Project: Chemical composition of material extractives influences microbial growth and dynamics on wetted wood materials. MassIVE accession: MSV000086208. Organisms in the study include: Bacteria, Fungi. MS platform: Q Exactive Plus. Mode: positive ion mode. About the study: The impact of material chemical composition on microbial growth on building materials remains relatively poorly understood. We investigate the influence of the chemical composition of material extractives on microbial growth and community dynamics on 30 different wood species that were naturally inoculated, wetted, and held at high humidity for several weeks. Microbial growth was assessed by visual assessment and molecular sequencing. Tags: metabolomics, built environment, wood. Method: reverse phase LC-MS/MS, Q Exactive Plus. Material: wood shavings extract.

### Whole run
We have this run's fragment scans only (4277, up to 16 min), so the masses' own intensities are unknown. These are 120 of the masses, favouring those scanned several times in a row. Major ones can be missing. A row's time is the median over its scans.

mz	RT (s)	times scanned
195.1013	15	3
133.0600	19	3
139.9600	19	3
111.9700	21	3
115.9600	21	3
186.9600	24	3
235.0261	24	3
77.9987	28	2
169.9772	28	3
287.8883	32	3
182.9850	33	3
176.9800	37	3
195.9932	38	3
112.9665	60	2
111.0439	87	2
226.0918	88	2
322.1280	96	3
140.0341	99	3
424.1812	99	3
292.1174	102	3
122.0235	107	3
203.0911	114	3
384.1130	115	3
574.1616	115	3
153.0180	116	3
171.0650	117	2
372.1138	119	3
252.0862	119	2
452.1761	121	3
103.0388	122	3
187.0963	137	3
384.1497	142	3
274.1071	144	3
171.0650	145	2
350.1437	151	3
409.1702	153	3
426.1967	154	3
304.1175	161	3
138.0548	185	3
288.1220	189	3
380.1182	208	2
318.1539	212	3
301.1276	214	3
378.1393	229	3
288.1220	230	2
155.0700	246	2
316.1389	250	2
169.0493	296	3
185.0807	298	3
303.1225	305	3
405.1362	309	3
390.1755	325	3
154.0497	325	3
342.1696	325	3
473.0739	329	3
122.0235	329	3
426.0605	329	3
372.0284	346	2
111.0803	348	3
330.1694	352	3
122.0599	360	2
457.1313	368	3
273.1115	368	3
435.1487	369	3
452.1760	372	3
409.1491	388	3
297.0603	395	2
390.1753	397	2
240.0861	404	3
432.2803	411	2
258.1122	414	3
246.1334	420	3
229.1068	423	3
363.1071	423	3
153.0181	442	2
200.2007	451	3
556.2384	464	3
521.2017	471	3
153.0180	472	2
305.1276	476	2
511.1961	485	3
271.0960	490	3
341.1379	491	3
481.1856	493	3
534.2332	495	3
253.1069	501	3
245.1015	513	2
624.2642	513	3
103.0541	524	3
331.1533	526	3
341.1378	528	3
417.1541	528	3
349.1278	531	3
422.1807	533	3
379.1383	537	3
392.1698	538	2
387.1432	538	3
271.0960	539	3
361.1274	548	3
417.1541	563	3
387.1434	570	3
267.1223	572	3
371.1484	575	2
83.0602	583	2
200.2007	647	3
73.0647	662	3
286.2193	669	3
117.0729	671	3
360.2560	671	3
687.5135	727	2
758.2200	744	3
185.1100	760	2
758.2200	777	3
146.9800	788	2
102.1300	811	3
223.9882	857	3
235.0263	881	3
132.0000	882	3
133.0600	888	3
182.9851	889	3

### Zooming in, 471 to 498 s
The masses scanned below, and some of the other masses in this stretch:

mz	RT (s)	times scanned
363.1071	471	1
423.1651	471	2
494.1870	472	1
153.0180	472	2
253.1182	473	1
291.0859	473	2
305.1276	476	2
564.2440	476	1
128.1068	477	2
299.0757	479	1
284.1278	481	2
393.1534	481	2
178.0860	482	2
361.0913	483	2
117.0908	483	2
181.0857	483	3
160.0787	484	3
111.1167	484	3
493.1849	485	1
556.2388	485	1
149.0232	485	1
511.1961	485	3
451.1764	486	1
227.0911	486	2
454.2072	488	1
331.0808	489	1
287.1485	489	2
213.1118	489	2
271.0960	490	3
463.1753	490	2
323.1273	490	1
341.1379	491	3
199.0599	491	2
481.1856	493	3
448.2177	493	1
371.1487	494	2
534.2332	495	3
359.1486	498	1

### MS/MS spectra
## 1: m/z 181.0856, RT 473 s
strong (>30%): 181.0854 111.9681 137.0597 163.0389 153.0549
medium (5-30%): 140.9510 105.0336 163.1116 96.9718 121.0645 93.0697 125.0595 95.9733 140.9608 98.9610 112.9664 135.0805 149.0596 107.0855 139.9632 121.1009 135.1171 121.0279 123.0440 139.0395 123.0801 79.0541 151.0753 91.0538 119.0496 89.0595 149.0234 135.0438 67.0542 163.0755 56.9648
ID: C10H13O3+; most likely C10H12O3 as [M+H]+. No structure assigned.
Annotated peaks:
  181.0854 = C10H13O3+ (precursor)
  163.0755 = C10H11O2+ (loss of H2O)
  153.0549 = C8H9O3+ (loss of C2H4)
  151.0753 = C9H11O2+ (loss of CH2O)
  149.0596 = C9H9O2+ (loss of CH4O)
  139.0395 = C7H7O3+ (loss of C3H6)
  137.0597 = C8H9O2+ (loss of C2H4O)
  135.0805 = C9H11O+ (loss of CH2O2)
  135.0438 = C8H7O2+ (loss of C2H6O)
  125.0595 = C7H9O2+ (loss of C3H4O)
  123.0801 = C8H11O+ (loss of C2H2O2)
  123.0440 = C7H7O2+ (loss of C3H6O)
  121.0645 = C8H9O+ (loss of C2H4O2)
  121.0279 = C7H5O2+ (loss of C3H8O)
  119.0496 = C8H7O+ (loss of C2H6O2)
  107.0855 = C8H11+ (loss of C2H2O3)
  105.0336 = C7H5O+ (loss of C3H8O2)
  93.0697 = C7H9+ (loss of C3H4O3)
  91.0538 = C7H7+ (loss of C3H6O3)
  89.0595 = C4H9O2+ (loss of C6H4O)
  79.0541 = C6H7+
  67.0542 = C5H7+

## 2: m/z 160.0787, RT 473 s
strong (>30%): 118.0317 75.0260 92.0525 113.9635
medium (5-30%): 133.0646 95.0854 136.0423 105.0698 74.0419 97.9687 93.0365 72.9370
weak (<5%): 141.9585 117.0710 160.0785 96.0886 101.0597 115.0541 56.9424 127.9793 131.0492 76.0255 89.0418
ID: Precursor loses C3H6 to 118.0317. Tentative formulas, best first: C7H14NOS+, score 0.51. If C7H14NOS+: fragment formulas: 118.0317 C4H8NOS+, 95.0854 C7H11+, 93.0365 C3H9OS+, 92.0525 C3H10NS+, 75.0260 C3H7S+. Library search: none.

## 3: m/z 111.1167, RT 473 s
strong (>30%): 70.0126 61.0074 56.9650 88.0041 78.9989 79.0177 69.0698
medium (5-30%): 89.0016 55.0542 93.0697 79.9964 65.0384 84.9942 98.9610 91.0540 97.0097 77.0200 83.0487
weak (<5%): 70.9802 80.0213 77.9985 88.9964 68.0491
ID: Composition C8H15+; not identified further. Possibly formed in the source. Some main peaks are unassigned, so the spectrum may be mixed.

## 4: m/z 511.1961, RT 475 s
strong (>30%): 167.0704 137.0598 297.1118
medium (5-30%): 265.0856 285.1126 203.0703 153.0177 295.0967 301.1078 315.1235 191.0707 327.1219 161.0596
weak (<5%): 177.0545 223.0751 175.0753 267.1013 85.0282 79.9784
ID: C28H31O9+; most likely C28H30O9 as [M+H]+. No structure assigned.
Annotated peaks:
  327.1219 = C19H19O5+
  315.1235 = C18H19O5+
  301.1078 = C17H17O5+
  297.1118 = C18H17O4+
  295.0967 = C18H15O4+
  285.1126 = C17H17O4+
  265.0856 = C17H13O3+
  203.0703 = C12H11O3+
  191.0707 = C11H11O3+
  177.0545 = C10H9O3+
  167.0704 = C9H11O3+
  161.0596 = C10H9O2+
  153.0177 = C7H5O4+
  137.0598 = C8H9O2+

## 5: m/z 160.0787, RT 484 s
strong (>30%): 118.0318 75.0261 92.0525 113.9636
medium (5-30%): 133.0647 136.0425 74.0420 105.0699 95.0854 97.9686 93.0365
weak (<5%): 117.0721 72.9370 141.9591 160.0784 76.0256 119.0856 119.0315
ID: Precursor loses C3H6 to 118.0318. By mass alone: 95.0854 C7H11+. Tentative formulas, best first: C7H14NOS+, score 0.46. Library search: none.

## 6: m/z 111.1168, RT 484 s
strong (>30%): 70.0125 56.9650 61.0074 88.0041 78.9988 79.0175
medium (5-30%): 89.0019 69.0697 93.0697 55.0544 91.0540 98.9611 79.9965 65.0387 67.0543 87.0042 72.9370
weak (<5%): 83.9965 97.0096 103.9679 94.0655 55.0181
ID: Tentative composition C8H15+. Possibly formed in the source. Some main peaks are unassigned, so the spectrum may be mixed.

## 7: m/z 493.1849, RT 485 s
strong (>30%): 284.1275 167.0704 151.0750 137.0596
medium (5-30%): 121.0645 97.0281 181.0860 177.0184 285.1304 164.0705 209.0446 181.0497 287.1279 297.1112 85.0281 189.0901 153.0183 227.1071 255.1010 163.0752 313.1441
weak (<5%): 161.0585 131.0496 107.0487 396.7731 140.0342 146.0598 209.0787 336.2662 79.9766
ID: Tentative composition C28H29O8+. This ion alone may not settle the call.
Annotated peaks:
  313.1441 = C19H21O4+
  297.1112 = C18H17O4+
  287.1279 = C17H19O4+
  255.1010 = C16H15O3+
  227.1071 = C15H15O2+
  209.0446 = C10H9O5+
  189.0901 = C12H13O2+
  181.0860 = C10H13O3+
  181.0497 = C9H9O4+
  177.0184 = C9H5O4+
  167.0704 = C9H11O3+
  163.0752 = C10H11O2+
  161.0585 = C10H9O2+
  153.0183 = C7H5O4+
  151.0750 = C9H11O2+
  137.0596 = C8H9O2+
  131.0496 = C9H7O+
  121.0645 = C8H9O+
  107.0487 = C7H7O+
  97.0281 = C5H5O2+
  85.0281 = C4H5O2+

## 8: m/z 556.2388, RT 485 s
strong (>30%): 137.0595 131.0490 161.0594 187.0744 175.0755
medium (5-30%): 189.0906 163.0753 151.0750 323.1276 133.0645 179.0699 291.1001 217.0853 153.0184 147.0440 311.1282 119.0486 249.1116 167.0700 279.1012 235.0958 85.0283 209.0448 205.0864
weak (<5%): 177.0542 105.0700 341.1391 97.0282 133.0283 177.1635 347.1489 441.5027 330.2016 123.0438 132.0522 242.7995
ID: [M+NH4]+ of C26H34O12; a weak lead is COc1cc(C(OC2OC(CO)C(O)C(O)C2O)C(CO)Oc2ccc(C=CCO)cc2OC)ccc1O or something close to it.
Annotated peaks:
  291.1001 = C19H15O3+
  279.1012 = C18H15O3+
  249.1116 = C14H17O4+
  235.0958 = C13H15O4+
  217.0853 = C13H13O3+
  209.0448 = C10H9O5+
  205.0864 = C12H13O3+
  189.0906 = C12H13O2+
  187.0744 = C12H11O2+
  179.0699 = C10H11O3+
  177.1635 = C13H21+
  177.0542 = C10H9O3+
  175.0755 = C11H11O2+
  167.0700 = C9H11O3+
  163.0753 = C10H11O2+
  161.0594 = C10H9O2+
  153.0184 = C7H5O4+
  151.0750 = C9H11O2+
  147.0440 = C9H7O2+
  137.0595 = C8H9O2+
  133.0645 = C9H9O+
  133.0283 = C8H5O2+
  131.0490 = C9H7O+
  119.0486 = C8H7O+
  105.0700 = C8H9+
  97.0282 = C5H5O2+
  85.0283 = C4H5O2+

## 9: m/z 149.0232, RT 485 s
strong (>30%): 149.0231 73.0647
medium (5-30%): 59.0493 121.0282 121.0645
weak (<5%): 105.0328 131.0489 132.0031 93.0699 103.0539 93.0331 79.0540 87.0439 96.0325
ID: Tentative composition C8H5O3+. This scan alone may not settle the call.

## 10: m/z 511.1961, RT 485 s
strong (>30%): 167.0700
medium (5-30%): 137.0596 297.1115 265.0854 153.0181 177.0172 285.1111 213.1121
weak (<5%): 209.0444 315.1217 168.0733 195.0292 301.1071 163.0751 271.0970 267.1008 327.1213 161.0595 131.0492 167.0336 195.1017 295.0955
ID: Tentative composition C28H31O9+.
Annotated peaks:
  315.1217 = C18H19O5+
  297.1115 = C18H17O4+
  285.1111 = C17H17O4+
  265.0854 = C17H13O3+
  213.1121 = C11H17O4+
  209.0444 = C10H9O5+
  177.0172 = C9H5O4+
  167.0700 = C9H11O3+
  153.0181 = C7H5O4+
  137.0596 = C8H9O2+

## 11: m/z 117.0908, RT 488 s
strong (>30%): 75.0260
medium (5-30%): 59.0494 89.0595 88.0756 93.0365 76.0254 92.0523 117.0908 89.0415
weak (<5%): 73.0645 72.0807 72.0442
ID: Composition C6H13O2+; not identified further. This scan alone may not settle the call. Some main peaks are unassigned, so the spectrum may be mixed.

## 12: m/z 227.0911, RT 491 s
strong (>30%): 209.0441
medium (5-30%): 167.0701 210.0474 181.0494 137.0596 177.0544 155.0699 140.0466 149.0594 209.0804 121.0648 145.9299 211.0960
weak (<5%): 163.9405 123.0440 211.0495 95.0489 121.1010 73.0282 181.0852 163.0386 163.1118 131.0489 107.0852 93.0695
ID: C11H15O5+; most likely C11H14O5 as [M+H]+. No structure assigned. Some main peaks are unassigned, so the spectrum may be mixed.

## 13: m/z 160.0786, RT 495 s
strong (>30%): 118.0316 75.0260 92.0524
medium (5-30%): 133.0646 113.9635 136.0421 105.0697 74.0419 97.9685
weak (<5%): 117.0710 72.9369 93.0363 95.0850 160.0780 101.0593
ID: Tentative composition C7H14NOS+.
Annotated peaks:
  160.0780 = C7H14NOS+ (precursor)
  118.0316 = C4H8NOS+ (loss of C3H6)
  92.0524 = C3H10NS+ (loss of C4H4O)
  75.0260 = C3H7S+ (loss of C4H7NO)

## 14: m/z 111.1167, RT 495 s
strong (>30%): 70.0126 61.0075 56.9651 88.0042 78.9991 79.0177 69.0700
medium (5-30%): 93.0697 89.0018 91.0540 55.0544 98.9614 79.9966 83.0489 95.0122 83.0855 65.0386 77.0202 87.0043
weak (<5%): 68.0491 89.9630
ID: Tentative composition C8H15+. Possibly formed in the source. Some main peaks are unassigned, so the spectrum may be mixed.

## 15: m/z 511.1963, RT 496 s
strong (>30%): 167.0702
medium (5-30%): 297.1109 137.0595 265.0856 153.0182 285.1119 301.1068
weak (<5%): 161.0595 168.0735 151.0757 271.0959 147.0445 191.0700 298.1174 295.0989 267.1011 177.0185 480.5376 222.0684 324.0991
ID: C28H31O9+; most likely C28H30O9 as [M+H]+. No structure assigned.
Annotated peaks:
  301.1068 = C17H17O5+
  297.1109 = C18H17O4+
  285.1119 = C17H17O4+
  265.0856 = C17H13O3+
  167.0702 = C9H11O3+
  153.0182 = C7H5O4+
  137.0595 = C8H9O2+

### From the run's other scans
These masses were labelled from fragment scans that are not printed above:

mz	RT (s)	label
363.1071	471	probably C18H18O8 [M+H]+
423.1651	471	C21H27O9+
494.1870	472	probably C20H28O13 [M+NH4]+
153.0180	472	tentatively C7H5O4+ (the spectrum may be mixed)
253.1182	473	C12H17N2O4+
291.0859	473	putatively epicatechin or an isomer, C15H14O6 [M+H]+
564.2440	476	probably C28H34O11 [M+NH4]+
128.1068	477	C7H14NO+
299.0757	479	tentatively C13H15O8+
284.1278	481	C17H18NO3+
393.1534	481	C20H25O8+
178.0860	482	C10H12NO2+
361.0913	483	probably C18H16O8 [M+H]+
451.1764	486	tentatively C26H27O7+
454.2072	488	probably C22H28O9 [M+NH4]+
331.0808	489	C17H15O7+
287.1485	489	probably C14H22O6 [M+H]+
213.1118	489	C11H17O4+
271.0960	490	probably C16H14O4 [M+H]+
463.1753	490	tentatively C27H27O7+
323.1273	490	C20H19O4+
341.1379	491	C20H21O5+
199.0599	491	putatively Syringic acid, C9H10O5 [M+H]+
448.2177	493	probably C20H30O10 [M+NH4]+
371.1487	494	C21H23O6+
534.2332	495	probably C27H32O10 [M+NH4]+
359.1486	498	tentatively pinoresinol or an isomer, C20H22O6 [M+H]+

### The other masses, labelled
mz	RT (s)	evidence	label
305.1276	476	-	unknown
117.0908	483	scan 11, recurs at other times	probably C6H13O2+ (the spectrum may be mixed) (perhaps background, or a peak's tail)
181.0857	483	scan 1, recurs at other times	probably C10H12O3 [M+H]+ (perhaps background, or a peak's tail)
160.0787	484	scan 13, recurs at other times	tentatively C7H14NOS+ (perhaps background, or a peak's tail)
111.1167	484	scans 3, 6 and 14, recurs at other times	probably C8H15+ (the spectrum may be mixed) (perhaps background, or a peak's tail)
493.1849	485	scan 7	tentatively C28H29O8+
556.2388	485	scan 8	tentatively COc1cc(C(OC2OC(CO)C(O)C(O)C2O)C(CO)Oc2ccc(C=CCO)cc2OC)ccc1O or an isomer, C26H34O12 [M+NH4]+
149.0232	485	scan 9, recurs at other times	tentatively C8H5O3+ (perhaps background, or a peak's tail)
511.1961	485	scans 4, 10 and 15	probably C28H30O9 [M+H]+
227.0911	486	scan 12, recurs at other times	probably C11H14O5 [M+H]+ (the spectrum may be mixed) (perhaps background, or a peak's tail)
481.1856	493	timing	probably [M+H-2H2O]+ of the molecule that gives 534.2332 (C27H32O10)

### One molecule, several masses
- At 495 s, 2 masses probably come from one molecule, C27H32O10: 534.2332 [M+NH4]+ and 481.1856 [M+H-2H2O]+.